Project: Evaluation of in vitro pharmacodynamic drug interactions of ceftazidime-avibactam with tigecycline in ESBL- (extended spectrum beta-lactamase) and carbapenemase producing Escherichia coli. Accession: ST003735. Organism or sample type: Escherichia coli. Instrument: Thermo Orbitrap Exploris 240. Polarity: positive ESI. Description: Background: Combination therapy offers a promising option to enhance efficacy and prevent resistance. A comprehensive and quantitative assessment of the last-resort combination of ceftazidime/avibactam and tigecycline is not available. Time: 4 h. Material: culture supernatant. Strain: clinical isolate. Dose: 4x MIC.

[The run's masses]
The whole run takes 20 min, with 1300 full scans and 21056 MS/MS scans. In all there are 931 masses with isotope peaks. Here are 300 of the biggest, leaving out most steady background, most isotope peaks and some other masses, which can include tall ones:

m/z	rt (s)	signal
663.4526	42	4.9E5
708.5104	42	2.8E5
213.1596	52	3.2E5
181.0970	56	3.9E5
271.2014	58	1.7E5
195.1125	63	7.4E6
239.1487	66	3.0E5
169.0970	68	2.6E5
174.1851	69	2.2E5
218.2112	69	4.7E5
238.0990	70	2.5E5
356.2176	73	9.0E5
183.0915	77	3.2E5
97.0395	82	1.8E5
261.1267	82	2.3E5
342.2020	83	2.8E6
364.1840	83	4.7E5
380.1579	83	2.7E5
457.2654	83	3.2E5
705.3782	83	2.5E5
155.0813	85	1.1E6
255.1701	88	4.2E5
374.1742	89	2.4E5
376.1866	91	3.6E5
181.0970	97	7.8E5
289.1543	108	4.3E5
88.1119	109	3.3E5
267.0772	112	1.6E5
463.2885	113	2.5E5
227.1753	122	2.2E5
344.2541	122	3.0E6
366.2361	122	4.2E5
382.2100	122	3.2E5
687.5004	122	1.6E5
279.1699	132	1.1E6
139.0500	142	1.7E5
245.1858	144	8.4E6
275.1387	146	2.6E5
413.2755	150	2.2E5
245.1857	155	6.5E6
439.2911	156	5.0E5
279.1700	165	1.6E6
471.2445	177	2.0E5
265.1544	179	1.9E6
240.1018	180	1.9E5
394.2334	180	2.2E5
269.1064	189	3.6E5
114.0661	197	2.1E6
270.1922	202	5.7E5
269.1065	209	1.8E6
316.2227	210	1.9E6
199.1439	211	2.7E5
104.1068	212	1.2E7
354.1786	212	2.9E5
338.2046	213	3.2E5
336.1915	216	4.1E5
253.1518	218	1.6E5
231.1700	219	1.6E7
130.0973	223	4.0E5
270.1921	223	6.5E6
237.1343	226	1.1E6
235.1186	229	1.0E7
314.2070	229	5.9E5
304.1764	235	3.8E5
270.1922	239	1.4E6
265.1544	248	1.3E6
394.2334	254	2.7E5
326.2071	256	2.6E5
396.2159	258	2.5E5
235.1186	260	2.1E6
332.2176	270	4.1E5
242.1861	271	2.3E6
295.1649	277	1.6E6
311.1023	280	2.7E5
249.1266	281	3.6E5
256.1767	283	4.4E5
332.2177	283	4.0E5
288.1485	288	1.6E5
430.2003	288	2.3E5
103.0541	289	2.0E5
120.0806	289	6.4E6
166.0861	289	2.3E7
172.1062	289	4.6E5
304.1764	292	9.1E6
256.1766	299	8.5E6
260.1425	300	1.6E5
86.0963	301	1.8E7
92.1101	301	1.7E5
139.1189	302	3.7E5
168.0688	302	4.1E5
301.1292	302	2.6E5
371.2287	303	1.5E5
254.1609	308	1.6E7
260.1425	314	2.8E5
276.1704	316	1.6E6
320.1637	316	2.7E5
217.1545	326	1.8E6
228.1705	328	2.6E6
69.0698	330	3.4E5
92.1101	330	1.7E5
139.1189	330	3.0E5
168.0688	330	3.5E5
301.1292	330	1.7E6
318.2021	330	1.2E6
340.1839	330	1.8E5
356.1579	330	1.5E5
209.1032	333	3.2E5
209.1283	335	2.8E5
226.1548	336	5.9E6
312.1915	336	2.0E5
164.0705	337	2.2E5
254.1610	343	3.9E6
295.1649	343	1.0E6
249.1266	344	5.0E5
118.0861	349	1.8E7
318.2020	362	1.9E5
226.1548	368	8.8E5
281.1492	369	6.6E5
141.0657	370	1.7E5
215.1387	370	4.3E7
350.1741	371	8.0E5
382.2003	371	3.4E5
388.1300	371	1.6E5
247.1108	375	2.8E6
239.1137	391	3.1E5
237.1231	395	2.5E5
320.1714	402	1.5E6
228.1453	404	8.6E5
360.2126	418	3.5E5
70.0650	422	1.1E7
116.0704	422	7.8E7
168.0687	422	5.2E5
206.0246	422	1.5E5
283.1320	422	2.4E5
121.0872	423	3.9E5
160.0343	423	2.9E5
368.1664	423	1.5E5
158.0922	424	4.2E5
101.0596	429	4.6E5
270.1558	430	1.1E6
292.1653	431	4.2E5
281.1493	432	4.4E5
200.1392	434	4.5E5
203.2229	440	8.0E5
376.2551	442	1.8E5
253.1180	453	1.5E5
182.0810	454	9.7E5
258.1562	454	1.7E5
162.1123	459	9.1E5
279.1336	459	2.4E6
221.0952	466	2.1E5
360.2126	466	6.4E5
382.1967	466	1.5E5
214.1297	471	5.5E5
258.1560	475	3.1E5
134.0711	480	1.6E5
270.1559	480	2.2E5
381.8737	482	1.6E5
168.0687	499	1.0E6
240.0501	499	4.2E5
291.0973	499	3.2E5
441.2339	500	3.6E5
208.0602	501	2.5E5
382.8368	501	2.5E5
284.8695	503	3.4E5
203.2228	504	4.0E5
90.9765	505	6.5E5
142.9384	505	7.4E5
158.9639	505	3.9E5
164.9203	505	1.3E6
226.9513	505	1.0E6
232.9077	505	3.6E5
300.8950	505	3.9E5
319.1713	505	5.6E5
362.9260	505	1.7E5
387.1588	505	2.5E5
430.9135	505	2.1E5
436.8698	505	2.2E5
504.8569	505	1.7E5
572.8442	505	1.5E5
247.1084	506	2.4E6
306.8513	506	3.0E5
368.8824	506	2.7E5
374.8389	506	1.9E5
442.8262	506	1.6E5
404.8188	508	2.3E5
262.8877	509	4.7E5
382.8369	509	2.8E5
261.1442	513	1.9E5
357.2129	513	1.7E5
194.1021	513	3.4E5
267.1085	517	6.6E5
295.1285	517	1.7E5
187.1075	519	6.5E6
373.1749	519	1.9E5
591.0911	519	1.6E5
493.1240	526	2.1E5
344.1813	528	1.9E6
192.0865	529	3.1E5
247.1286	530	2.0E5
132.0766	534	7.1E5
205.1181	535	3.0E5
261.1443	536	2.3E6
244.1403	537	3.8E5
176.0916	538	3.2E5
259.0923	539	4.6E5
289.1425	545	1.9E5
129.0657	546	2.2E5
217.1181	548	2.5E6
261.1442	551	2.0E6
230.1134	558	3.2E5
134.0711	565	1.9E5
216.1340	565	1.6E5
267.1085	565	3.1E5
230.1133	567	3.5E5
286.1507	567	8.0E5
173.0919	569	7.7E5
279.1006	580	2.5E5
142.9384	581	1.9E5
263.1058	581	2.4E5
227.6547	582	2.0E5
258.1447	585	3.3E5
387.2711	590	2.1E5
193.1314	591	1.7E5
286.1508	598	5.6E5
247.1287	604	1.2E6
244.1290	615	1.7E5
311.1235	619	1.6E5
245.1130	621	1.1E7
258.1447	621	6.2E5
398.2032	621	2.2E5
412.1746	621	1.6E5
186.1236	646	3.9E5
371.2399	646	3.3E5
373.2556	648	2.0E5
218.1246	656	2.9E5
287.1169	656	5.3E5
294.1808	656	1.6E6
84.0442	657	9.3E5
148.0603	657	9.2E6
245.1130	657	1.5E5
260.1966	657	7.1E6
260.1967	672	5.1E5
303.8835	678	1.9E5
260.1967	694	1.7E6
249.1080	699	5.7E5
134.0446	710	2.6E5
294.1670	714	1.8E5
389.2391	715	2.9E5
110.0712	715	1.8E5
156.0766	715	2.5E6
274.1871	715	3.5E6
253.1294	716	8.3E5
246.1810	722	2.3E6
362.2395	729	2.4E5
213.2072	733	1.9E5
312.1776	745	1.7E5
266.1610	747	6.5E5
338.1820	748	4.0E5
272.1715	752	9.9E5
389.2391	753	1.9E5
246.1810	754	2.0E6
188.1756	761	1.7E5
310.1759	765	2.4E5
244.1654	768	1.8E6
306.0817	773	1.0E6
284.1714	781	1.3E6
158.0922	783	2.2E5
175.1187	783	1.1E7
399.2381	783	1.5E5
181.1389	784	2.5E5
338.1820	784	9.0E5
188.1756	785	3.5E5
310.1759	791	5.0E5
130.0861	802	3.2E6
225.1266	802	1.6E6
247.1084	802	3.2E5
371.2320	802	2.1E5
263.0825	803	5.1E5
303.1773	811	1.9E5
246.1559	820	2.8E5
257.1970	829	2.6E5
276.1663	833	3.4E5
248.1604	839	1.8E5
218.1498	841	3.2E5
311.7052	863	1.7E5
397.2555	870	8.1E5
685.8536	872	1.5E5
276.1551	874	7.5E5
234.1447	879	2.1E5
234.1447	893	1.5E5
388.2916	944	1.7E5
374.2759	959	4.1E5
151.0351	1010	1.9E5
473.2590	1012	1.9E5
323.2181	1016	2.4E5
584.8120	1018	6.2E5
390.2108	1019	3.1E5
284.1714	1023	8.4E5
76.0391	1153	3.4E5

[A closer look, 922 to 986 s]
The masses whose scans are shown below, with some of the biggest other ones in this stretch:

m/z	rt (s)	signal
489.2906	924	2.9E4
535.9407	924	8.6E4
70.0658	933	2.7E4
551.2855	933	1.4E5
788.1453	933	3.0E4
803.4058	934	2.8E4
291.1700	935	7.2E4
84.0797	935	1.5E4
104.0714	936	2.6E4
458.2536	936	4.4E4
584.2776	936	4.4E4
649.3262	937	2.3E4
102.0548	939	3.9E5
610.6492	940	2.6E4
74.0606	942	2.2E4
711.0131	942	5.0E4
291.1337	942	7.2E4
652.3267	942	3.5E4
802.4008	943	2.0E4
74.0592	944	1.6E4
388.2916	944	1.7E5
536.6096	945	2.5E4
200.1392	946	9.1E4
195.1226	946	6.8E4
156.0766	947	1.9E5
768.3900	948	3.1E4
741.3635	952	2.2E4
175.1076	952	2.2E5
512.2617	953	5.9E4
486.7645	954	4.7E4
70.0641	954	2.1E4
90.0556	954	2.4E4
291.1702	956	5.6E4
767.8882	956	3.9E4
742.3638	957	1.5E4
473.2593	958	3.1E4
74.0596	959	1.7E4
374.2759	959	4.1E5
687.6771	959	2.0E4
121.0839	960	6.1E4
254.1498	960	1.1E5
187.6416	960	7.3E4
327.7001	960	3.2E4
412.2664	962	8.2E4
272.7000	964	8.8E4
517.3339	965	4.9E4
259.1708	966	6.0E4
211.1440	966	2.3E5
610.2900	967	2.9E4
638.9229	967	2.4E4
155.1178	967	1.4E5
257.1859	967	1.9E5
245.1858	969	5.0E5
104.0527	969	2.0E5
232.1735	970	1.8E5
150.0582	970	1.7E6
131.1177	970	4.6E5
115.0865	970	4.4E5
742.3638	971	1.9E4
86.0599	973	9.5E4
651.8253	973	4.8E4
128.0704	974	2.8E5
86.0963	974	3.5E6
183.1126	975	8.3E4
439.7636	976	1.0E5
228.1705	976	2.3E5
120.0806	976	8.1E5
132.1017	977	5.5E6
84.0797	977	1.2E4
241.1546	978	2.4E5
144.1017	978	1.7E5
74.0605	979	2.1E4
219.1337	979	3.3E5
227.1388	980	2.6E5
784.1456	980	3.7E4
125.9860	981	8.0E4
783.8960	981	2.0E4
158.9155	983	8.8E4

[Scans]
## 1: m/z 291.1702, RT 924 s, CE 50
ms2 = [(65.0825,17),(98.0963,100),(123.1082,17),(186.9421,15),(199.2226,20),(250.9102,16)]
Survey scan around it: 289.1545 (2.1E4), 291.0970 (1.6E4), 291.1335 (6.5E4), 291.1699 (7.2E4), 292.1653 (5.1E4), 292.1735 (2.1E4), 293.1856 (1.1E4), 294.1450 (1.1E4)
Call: Ion formula probably C16H23N2O3+. Estimated probability 0.66. The spectrum may be mixed.
Candidates for C16H22N2O3 [M+H]+, with the chance of each: ethyl piperidinoacetylaminobenzoate, CCOC(=O)c1ccc(NC(=O)CN2CCCCC2)cc1 (0.46) | something else (0.54)
Annotated peaks: 98.0963 C6H12N+

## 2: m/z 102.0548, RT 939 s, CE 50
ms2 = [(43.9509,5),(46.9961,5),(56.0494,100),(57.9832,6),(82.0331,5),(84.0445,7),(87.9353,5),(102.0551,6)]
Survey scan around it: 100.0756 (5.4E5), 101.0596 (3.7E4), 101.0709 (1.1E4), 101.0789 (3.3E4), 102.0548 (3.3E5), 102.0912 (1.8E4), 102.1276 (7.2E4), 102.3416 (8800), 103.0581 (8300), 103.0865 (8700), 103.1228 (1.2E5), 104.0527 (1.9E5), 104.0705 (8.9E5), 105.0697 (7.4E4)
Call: Composition C4H8NO2+; not identified further. Estimated probability 1.00. Class: Carboxylic acids and derivatives. May be an in-source fragment.
Annotated peaks: 56.0494 C3H6N+ (CH2O2 lost) | 84.0445 C4H6NO+ (H2O lost) | 102.0551 C4H8NO2+ precursor

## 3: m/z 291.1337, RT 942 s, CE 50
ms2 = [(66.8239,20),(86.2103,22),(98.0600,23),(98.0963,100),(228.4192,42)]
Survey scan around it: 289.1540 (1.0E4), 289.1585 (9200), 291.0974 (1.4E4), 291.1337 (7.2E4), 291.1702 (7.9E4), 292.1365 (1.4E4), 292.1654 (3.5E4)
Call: Ion C15H19N2O4+, likely [M+H]+ of C15H18N2O4; structure open. Estimated probability 0.88. The spectrum may be mixed.
Annotated peaks: 98.0600 C5H8NO+ | 98.0963 C6H12N+

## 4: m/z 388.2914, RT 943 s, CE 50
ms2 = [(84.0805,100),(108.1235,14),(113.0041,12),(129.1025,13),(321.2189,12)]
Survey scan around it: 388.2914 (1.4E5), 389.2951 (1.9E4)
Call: Ion C18H38N5O4+, likely [M+H]+ of C18H37N5O4; structure open. Another ion of the same compound would help confirm this. Estimated probability 0.91.
Annotated peaks: 84.0805 C5H10N+ | 129.1025 C6H13N2O+

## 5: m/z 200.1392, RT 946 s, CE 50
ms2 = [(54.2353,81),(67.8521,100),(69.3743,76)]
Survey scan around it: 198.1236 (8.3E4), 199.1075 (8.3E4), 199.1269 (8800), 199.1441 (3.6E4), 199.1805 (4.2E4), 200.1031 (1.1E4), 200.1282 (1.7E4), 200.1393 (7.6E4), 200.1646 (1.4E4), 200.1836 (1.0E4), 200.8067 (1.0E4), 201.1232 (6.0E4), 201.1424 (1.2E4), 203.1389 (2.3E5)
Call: Composition C9H18N3O2+; not identified further. This scan alone may not settle the call. Some main peaks are unassigned, so the spectrum may be mixed.

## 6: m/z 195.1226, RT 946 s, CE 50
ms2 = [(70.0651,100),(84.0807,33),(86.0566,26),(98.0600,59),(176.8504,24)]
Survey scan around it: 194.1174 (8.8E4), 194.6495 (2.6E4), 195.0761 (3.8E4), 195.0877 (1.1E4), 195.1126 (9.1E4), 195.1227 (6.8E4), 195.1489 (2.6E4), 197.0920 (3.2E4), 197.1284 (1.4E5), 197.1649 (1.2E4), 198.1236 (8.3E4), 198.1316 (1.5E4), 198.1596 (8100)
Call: Low-mass fragments fit 98.0600 C5H8NO+, 84.0807 C5H10N+, 70.0651 C4H8N+. Commonly read as 84.0807 (lysine or pipecolate immonium), 70.0651 (proline immonium), though other structures fit. No formula scored well. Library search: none. The spectrum may be mixed.

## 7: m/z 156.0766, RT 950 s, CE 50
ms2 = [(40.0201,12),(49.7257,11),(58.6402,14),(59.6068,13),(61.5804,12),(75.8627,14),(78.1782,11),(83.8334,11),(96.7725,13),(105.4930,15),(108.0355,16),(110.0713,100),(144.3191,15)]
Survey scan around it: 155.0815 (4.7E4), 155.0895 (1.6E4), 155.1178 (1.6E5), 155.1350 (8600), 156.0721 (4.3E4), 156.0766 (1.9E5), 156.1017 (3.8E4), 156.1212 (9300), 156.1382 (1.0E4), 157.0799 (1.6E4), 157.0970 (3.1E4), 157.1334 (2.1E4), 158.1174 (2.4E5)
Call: Ion C6H10N3O2+, likely [M+H]+ of C6H9N3O2; structure open. Some main peaks are unassigned, so the spectrum may be mixed.

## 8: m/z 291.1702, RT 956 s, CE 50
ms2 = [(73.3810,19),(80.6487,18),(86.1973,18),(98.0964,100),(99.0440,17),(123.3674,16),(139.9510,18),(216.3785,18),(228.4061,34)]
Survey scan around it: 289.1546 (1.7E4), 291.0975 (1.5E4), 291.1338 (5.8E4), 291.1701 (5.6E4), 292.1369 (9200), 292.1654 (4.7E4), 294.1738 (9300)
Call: Ion formula probably C16H23N2O3+. Some main peaks are unassigned, so the spectrum may be mixed. The spectrum may be mixed.

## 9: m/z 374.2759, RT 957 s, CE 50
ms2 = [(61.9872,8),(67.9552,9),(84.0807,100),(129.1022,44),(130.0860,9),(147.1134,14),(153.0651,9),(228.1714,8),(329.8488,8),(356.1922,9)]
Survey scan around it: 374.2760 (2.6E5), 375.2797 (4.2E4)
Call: Ion C17H36N5O4+, likely [M+H]+ of C17H35N5O4; structure open. Estimated probability 0.96. Class: Polypeptides.
Candidates for C17H35N5O4 [M+H]+, with the chance of each: lysylvalyllysine, CC(C)C(NC(=O)C(N)CCCCN)C(=O)NC(CCCCN)C(=O)O (0.62) | something else (0.38)
Annotated peaks: 84.0807 C5H10N+ | 129.1022 C6H13N2O+ | 130.0860 C6H12NO2+ | 147.1134 C6H15N2O2+ | 153.0651 C7H9N2O2+ | 228.1714 C11H22N3O2+

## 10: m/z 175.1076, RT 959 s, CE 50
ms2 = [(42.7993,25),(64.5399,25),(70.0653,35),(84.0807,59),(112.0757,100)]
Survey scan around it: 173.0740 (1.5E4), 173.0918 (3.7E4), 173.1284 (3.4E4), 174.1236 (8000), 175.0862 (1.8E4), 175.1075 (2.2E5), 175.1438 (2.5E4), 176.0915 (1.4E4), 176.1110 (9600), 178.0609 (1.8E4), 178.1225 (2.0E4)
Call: Composition C7H15N2O3+; not identified further. Estimated probability 0.99.
Candidates for C7H14N2O3 [M+H]+, with the chance of each: N-epsilon-Formyl-L-lysine, NC(CCCCNC=O)C(=O)O (0.20) | something else (0.80)
Annotated peaks: 70.0653 C4H8N+ | 84.0807 C5H10N+ (C2H5NO3 lost) | 112.0757 C6H10NO+ (CH5NO2 lost)

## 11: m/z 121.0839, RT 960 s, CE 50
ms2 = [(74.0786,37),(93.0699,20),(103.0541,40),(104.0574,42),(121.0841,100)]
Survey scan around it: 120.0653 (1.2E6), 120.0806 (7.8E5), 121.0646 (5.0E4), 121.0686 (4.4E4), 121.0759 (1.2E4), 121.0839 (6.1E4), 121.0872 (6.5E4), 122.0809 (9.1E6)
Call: Composition C8H10N+; not identified further. What was isolated is the M+1 isotope of that ion. The spectrum may be mixed.

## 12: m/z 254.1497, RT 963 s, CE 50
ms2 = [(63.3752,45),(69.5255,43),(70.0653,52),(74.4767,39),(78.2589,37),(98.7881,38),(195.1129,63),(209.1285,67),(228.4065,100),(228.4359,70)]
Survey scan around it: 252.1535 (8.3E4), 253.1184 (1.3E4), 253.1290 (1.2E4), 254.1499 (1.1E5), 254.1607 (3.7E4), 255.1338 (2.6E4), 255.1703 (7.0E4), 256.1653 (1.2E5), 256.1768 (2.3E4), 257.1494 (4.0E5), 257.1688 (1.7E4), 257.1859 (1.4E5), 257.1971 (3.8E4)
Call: Ion C12H20N3O3+, likely [M+H]+ of C12H19N3O3; structure open. Some main peaks are unassigned, so the spectrum may be mixed.

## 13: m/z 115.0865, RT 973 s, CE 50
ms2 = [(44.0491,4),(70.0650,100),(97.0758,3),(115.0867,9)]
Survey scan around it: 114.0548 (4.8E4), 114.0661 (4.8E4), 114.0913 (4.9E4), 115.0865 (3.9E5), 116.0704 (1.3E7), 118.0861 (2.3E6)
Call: Composition C5H11N2O+; not identified further. Estimated probability 1.00. Class: Carboxylic acids and derivatives.
Candidates, with the chance of each: 3-aminopiperidin-2-one, NC1CCCNC1=O as [M+H]+ (0.22) | Ornithine, NCCCC(N)C(=O)O as [M+H-H2O]+ (0.16) | prolinamide, NC(=O)C1CCCN1 as [M+H]+ (0.04) | something else (0.58)
Annotated peaks: 70.0650 C4H8N+ (CH3NO lost) | 115.0867 C5H11N2O+ precursor

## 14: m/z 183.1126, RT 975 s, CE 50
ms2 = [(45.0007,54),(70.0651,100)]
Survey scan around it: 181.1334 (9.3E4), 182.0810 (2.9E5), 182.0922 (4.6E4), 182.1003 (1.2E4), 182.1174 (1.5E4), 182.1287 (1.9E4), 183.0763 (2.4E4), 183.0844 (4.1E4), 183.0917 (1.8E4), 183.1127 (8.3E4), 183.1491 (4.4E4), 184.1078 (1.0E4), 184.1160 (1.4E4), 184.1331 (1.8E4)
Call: Ion C9H15N2O2+, likely [M+H]+ of C9H14N2O2; structure open. This scan alone may not settle the call. Estimated probability 0.70. The spectrum may be mixed.
Annotated peaks: 70.0651 C4H8N+

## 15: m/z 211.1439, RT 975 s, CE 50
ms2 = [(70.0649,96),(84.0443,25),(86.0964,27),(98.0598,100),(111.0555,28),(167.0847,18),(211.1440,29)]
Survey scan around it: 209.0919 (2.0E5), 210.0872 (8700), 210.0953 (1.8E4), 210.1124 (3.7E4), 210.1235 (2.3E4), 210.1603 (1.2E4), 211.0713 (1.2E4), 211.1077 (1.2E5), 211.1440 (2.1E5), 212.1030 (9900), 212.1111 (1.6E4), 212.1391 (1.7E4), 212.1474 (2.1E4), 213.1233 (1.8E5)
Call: Composition C11H19N2O2+; not identified further. Estimated probability 1.00. Class: Carboxylic acids and derivatives.
Annotated peaks: 70.0649 C4H8N+ | 84.0443 C4H6NO+ | 86.0964 C5H12N+ | 98.0598 C5H8NO+ | 111.0555 C5H7N2O+ | 211.1440 C11H19N2O2+ precursor

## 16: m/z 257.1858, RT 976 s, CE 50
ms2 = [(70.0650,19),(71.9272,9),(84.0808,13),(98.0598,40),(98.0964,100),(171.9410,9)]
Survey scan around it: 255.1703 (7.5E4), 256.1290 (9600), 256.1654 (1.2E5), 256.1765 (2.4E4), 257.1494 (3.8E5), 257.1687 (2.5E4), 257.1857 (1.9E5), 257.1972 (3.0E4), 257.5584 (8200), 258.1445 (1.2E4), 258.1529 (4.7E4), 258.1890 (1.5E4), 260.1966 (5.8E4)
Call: Composition C13H25N2O3+; not identified further. Estimated probability 0.97.
Annotated peaks: 70.0650 C4H8N+ | 84.0808 C5H10N+ | 98.0598 C5H8NO+ | 98.0964 C6H12N+

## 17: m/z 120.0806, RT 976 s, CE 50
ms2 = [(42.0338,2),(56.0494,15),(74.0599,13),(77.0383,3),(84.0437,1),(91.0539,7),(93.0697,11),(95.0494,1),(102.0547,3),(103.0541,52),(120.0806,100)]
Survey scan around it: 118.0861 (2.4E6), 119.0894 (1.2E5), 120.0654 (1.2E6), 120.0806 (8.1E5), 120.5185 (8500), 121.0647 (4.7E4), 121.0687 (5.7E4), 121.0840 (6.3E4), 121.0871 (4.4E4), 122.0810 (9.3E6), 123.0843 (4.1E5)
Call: Composition C8H10N+; not identified further. May be an in-source fragment. Estimated probability 1.00.
Annotated peaks: 42.0338 C2H4N+ (C6H6 lost) | 56.0494 C3H6N+ (C5H4 lost) | 77.0383 C6H5+ (C2H5N lost) | 91.0539 C7H7+ (CH3N lost) | 93.0697 C7H9+ (HCN lost) | 103.0541 C8H7+ (NH3 lost) | 120.0806 C8H10N+ precursor

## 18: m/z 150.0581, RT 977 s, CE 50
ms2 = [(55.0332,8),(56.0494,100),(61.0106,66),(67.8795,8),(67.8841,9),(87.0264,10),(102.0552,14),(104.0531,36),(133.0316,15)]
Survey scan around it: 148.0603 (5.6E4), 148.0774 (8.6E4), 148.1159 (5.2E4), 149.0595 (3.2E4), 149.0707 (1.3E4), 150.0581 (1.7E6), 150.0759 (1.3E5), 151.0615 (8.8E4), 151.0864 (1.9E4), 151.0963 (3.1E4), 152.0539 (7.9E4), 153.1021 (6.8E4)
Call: Neutral formula C5H11NO2S ([M+H]+); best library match Methionine, SMILES C(CC(N)C(=O)O)SC.
Annotated peaks: 56.0494 C3H6N+ (C2H6O2S lost) | 61.0106 C2H5S+ (C3H7NO2 lost) | 102.0552 C4H8NO2+ (CH4S lost) | 104.0531 C4H10NS+ (CH2O2 lost) | 133.0316 C5H9O2S+ (NH3 lost)

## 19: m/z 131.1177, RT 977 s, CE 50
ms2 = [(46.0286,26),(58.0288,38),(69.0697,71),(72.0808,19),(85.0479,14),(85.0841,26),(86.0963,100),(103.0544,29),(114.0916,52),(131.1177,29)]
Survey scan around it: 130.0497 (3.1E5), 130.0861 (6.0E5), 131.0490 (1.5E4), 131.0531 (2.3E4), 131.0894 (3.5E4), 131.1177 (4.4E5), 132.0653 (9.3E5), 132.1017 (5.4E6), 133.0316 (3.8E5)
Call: Ion C6H15N2O+, likely [M+H]+ of C6H14N2O; structure open. Estimated probability 0.97.
Candidates for C6H14N2O [M+H]+, with the chance of each: N-(5-aminopentyl)formamide, NCCCCCNC=O (0.45) | something else (0.55)
Annotated peaks: 46.0286 CH4NO+ (C5H11N lost) | 58.0288 C2H4NO+ (C4H11N lost) | 69.0697 C5H9+ (CH6N2O lost) | 72.0808 C4H10N+ (C2H5NO lost) | 86.0963 C5H12N+ (CH3NO lost) | 114.0916 C6H12NO+ (NH3 lost) | 131.1177 C6H15N2O+ precursor

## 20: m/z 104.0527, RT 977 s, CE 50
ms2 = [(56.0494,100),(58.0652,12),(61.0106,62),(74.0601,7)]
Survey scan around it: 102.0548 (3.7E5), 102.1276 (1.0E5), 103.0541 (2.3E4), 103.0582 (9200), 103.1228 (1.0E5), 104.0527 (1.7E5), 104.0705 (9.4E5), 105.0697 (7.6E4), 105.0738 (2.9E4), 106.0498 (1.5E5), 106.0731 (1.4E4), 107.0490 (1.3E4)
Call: Composition C4H10NS+; not identified further. May be an in-source fragment. Estimated probability 1.00.
Annotated peaks: 56.0494 C3H6N+ (CH4S lost) | 58.0652 C3H8N+ (CH2S lost) | 61.0106 C2H5S+ (C2H5N lost)

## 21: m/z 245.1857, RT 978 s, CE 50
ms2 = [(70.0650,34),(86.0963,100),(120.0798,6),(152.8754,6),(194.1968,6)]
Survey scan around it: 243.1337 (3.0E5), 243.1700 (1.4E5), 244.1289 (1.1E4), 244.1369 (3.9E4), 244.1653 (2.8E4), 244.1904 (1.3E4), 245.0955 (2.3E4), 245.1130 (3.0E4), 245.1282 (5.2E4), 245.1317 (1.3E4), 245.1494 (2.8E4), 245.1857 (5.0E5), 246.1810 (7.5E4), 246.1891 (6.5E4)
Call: Ion C12H25N2O3+, likely [M+H]+ of C12H24N2O3; structure open. Estimated probability 0.99. Class: Carboxylic acids and derivatives.
Annotated peaks: 70.0650 C4H8N+ | 86.0963 C5H12N+ | 120.0798 C8H10N+

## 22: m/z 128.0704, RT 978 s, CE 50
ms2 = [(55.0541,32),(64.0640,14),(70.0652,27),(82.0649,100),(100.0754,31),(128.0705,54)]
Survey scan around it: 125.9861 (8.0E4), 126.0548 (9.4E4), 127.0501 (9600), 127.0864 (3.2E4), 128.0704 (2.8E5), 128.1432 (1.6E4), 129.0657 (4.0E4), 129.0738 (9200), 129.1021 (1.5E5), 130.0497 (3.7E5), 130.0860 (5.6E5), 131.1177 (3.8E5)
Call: Ion C6H10NO2+, likely [M+H]+ of C6H9NO2; structure open. Estimated probability 0.74.
Annotated peaks: 55.0541 C4H7+ (C2H3NO2 lost) | 70.0652 C4H8N+ (C2H2O2 lost) | 82.0649 C5H8N+ (CH2O2 lost) | 100.0754 C5H10NO+ (CO lost) | 128.0705 C6H10NO2+ precursor

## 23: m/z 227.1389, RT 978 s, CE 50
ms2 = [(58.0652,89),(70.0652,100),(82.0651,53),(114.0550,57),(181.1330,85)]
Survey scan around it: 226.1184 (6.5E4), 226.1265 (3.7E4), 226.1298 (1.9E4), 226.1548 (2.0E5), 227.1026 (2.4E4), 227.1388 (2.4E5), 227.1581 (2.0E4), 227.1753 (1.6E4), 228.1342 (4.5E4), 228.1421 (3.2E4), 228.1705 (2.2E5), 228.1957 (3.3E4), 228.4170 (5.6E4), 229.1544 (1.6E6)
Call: Composition C11H19N2O3+; not identified further. Estimated probability 0.98.
Annotated peaks: 58.0652 C3H8N+ | 70.0652 C4H8N+ | 82.0651 C5H8N+ | 114.0550 C5H8NO2+ | 181.1330 C10H17N2O+ (CH2O2 lost)

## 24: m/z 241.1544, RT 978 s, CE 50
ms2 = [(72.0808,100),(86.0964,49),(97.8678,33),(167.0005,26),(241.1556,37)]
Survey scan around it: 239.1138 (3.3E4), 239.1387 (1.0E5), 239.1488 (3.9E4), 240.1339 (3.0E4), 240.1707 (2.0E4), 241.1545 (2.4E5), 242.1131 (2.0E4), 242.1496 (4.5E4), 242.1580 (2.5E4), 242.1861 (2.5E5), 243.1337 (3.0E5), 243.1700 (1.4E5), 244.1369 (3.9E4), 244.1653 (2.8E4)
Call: Composition C12H21N2O3+; not identified further. Estimated probability 0.93.
Annotated peaks: 72.0808 C4H10N+ | 86.0964 C5H12N+ | 241.1556 C12H21N2O3+ precursor

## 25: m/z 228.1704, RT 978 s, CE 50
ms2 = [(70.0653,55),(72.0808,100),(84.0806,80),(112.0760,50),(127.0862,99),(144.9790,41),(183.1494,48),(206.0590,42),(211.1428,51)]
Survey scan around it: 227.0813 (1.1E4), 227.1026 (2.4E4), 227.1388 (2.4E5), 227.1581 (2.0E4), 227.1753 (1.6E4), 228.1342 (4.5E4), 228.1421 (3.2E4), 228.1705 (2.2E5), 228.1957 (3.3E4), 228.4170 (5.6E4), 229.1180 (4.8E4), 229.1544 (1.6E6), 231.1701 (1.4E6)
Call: Composition C11H22N3O2+; not identified further. Estimated probability 0.97.
Annotated peaks: 70.0653 C4H8N+ | 72.0808 C4H10N+ | 84.0806 C5H10N+ | 112.0760 C6H10NO+ | 127.0862 C6H11N2O+ | 183.1494 C10H19N2O+ (CH3NO lost)

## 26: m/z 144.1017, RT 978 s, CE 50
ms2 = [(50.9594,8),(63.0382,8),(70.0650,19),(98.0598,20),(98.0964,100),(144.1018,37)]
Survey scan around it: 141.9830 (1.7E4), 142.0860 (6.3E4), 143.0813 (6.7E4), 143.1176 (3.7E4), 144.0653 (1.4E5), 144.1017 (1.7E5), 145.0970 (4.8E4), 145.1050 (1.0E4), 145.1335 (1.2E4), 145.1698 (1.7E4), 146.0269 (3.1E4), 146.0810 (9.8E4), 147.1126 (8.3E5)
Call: Composition C7H14NO2+; not identified further. Estimated probability 1.00. Class: Carboxylic acids and derivatives.
Annotated peaks: 70.0650 C4H8N+ (C3H6O2 lost) | 98.0598 C5H8NO+ (C2H6O lost) | 98.0964 C6H12N+ (CH2O2 lost) | 144.1018 C7H14NO2+ precursor

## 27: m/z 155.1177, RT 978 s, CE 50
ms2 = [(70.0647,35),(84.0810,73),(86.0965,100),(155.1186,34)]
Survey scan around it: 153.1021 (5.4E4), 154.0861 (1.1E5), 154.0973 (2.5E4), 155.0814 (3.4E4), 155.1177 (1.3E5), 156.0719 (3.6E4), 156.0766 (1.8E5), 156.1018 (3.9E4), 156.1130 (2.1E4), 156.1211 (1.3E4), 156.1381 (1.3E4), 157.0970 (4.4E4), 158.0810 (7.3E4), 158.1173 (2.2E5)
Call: Composition C8H15N2O+; not identified further. Estimated probability 0.99.
Annotated peaks: 70.0647 C4H8N+ (C4H7NO lost) | 84.0810 C5H10N+ (C3H5NO lost) | 86.0965 C5H12N+ (C3H3NO lost) | 155.1186 C8H15N2O+ precursor

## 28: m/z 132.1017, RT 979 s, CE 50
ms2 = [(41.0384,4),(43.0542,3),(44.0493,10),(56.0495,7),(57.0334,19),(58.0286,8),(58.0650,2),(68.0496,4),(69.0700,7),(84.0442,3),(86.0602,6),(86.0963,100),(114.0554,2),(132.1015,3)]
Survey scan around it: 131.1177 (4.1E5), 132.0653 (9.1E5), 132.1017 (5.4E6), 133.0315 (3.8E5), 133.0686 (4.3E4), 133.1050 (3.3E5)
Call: C6H13NO2, [M+H]+: Leucine or an isomer (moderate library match). C(C)(C)CC(N)C(=O)O The isomer Norleucine (CCCCC(N)C(=O)O) fits about as well.
Annotated peaks: 41.0384 C3H5+ (C3H9NO2 lost) | 43.0542 C3H7+ (C3H7NO2 lost) | 44.0493 C2H6N+ (C4H8O2 lost) | 69.0700 C5H9+ (CH5NO2 lost) | 86.0963 C5H12N+ (CH2O2 lost) | 132.1015 C6H14NO2+ precursor

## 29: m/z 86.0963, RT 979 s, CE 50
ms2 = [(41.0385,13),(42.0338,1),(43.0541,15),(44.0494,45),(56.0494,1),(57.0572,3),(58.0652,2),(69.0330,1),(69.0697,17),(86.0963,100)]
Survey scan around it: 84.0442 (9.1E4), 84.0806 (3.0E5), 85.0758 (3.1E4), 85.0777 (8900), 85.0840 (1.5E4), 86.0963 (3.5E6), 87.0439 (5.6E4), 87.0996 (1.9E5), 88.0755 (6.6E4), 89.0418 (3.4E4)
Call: Composition C5H12N+; not identified further. May be an in-source fragment. Estimated probability 1.00.
Annotated peaks: 41.0385 C3H5+ (C2H7N lost) | 43.0541 C3H7+ (C2H5N lost) | 44.0494 C2H6N+ (C3H6 lost) | 58.0652 C3H8N+ (C2H4 lost) | 69.0697 C5H9+ (NH3 lost) | 86.0963 C5H12N+ precursor

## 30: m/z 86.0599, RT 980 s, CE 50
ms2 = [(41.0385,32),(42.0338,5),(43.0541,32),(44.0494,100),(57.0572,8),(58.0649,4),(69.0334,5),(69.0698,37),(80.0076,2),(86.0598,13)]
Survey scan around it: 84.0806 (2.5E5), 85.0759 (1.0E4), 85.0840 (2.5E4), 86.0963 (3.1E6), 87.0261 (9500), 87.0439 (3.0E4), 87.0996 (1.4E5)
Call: Ion C4H8NO+, likely [M+H]+ of C4H7NO; structure open. Estimated probability 0.90. The spectrum may be mixed.
Candidates for C4H7NO [M+H]+, with the chance of each: pyrrolidin-3-one, O=C1CCNC1 (0.10) | 2-methylazetidin-3-one, CC1NCC1=O (0.03) | something else (0.87)
Annotated peaks: 41.0385 C3H5+ (CH3NO lost) | 42.0338 C2H4N+ (C2H4O lost) | 43.0541 C3H7+ (HNCO lost) | 44.0494 C2H6N+ (C2H2O lost) | 58.0649 C3H8N+ (CO lost) | 69.0334 C4H5O+ (NH3 lost) | 86.0598 C4H8NO+ precursor

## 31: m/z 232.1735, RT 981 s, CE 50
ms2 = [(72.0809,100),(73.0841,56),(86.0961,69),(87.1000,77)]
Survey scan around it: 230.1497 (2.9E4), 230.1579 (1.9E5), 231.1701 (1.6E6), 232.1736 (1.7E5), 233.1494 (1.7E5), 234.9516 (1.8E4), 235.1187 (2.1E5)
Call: Tentatively ValylIsoleucine, CCC(C)C(NC(=O)C(N)C(C)C)C(=O)O or a related isomer (C11H22N2O3, [M+H]+). Estimated probability 0.51. Class: Carboxylic acids and derivatives. What was isolated is the M+1 isotope of that ion.

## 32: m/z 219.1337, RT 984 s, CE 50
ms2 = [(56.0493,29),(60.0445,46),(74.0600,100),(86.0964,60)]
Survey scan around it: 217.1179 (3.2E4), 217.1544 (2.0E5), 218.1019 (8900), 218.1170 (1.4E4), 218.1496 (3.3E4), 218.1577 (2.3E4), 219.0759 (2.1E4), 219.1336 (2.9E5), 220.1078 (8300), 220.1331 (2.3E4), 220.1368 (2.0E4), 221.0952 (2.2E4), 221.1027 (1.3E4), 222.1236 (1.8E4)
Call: Ion C9H19N2O4+, likely [M+H]+ of C9H18N2O4; structure open. Estimated probability 0.71. Class: Carboxylic acids and derivatives.
Annotated peaks: 56.0493 C3H6N+ | 60.0445 C2H6NO+ | 74.0600 C3H8NO+ | 86.0964 C5H12N+

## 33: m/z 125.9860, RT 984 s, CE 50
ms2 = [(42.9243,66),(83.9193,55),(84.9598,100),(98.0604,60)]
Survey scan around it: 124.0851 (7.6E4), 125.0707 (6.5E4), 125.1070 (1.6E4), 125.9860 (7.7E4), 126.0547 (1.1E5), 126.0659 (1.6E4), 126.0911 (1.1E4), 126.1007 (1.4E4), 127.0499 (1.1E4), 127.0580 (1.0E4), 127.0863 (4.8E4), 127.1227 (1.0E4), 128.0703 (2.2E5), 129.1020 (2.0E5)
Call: Likely inorganic or metal-containing ion. Estimated probability 0.65. The spectrum may be mixed.

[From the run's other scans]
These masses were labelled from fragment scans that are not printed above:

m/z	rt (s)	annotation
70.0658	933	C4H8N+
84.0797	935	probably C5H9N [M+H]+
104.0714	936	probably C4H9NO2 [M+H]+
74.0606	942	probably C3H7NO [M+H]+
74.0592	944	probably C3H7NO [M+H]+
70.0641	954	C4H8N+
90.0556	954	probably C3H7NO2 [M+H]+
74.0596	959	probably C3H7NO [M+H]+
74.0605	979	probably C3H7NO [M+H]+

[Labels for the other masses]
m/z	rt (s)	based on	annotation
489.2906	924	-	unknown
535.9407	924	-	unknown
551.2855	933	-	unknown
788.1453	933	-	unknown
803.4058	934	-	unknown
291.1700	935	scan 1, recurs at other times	tentatively C16H23N2O3+ (the spectrum may be mixed) (perhaps background, or a peak's tail)
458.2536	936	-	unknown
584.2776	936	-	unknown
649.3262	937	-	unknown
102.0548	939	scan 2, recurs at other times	C4H8NO2+ (perhaps background, or a peak's tail)
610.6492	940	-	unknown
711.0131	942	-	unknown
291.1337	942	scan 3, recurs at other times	probably C15H18N2O4 [M+H]+ (the spectrum may be mixed) (perhaps background, or a peak's tail)
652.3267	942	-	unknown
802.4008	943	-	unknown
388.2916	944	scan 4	probably C18H37N5O4 [M+H]+
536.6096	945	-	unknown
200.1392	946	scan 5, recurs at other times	probably C9H18N3O2+ (the spectrum may be mixed) (perhaps background, or a peak's tail)
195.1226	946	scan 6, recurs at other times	unknown (perhaps background, or a peak's tail)
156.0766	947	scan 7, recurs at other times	probably C6H9N3O2 [M+H]+ (the spectrum may be mixed) (perhaps background, or a peak's tail)
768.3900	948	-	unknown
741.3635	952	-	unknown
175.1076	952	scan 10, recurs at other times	C7H15N2O3+ (perhaps background, or a peak's tail)
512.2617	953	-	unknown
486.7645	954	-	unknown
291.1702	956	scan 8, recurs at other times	tentatively C16H23N2O3+ (the spectrum may be mixed) (perhaps background, or a peak's tail)
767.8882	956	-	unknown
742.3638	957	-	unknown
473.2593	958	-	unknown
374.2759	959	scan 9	probably C17H35N5O4 [M+H]+
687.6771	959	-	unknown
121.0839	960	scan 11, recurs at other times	perhaps an isotope peak of C8H10N+ (perhaps background, or a peak's tail)
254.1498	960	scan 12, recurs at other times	probably C12H19N3O3 [M+H]+ (the spectrum may be mixed) (perhaps background, or a peak's tail)
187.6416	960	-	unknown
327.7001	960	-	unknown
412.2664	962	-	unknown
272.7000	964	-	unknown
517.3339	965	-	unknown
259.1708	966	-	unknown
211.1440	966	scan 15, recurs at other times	C11H19N2O2+ (perhaps background, or a peak's tail)
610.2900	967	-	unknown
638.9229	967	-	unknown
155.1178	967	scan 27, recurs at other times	C8H15N2O+ (perhaps background, or a peak's tail)
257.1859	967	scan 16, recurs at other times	C13H25N2O3+ (perhaps background, or a peak's tail)
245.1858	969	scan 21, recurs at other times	probably C12H24N2O3 [M+H]+ (perhaps background, or a peak's tail)
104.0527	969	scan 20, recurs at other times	C4H10NS+ (perhaps background, or a peak's tail)
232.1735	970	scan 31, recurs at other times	perhaps an isotope peak of C11H23N2O3+ (perhaps background, or a peak's tail)
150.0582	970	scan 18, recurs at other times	putatively Methionine, C5H11NO2S [M+H]+ (perhaps background, or a peak's tail)
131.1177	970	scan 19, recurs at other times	probably C6H14N2O [M+H]+ (perhaps background, or a peak's tail)
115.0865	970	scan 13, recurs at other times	C5H11N2O+ (perhaps background, or a peak's tail)
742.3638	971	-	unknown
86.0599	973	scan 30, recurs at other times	probably C4H7NO [M+H]+ (the spectrum may be mixed) (perhaps background, or a peak's tail)
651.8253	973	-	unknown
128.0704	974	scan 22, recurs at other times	probably C6H9NO2 [M+H]+ (perhaps background, or a peak's tail)
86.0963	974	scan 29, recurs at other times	C5H12N+ (perhaps background, or a peak's tail)
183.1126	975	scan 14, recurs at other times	probably C9H14N2O2 [M+H]+ (the spectrum may be mixed) (perhaps background, or a peak's tail)
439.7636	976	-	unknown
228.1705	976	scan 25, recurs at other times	C11H22N3O2+ (perhaps background, or a peak's tail)
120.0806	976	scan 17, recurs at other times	C8H10N+ (perhaps background, or a peak's tail)
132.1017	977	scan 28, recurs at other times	tentatively Leucine or an isomer, C6H13NO2 [M+H]+ (perhaps background, or a peak's tail)
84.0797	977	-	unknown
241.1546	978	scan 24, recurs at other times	C12H21N2O3+ (perhaps background, or a peak's tail)
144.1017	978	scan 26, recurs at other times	C7H14NO2+ (perhaps background, or a peak's tail)
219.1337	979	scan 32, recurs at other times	probably C9H18N2O4 [M+H]+ (perhaps background, or a peak's tail)
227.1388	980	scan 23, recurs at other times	C11H19N2O3+ (perhaps background, or a peak's tail)
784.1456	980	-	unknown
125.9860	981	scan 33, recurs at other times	probably an inorganic or metal-containing ion (perhaps background, or a peak's tail)
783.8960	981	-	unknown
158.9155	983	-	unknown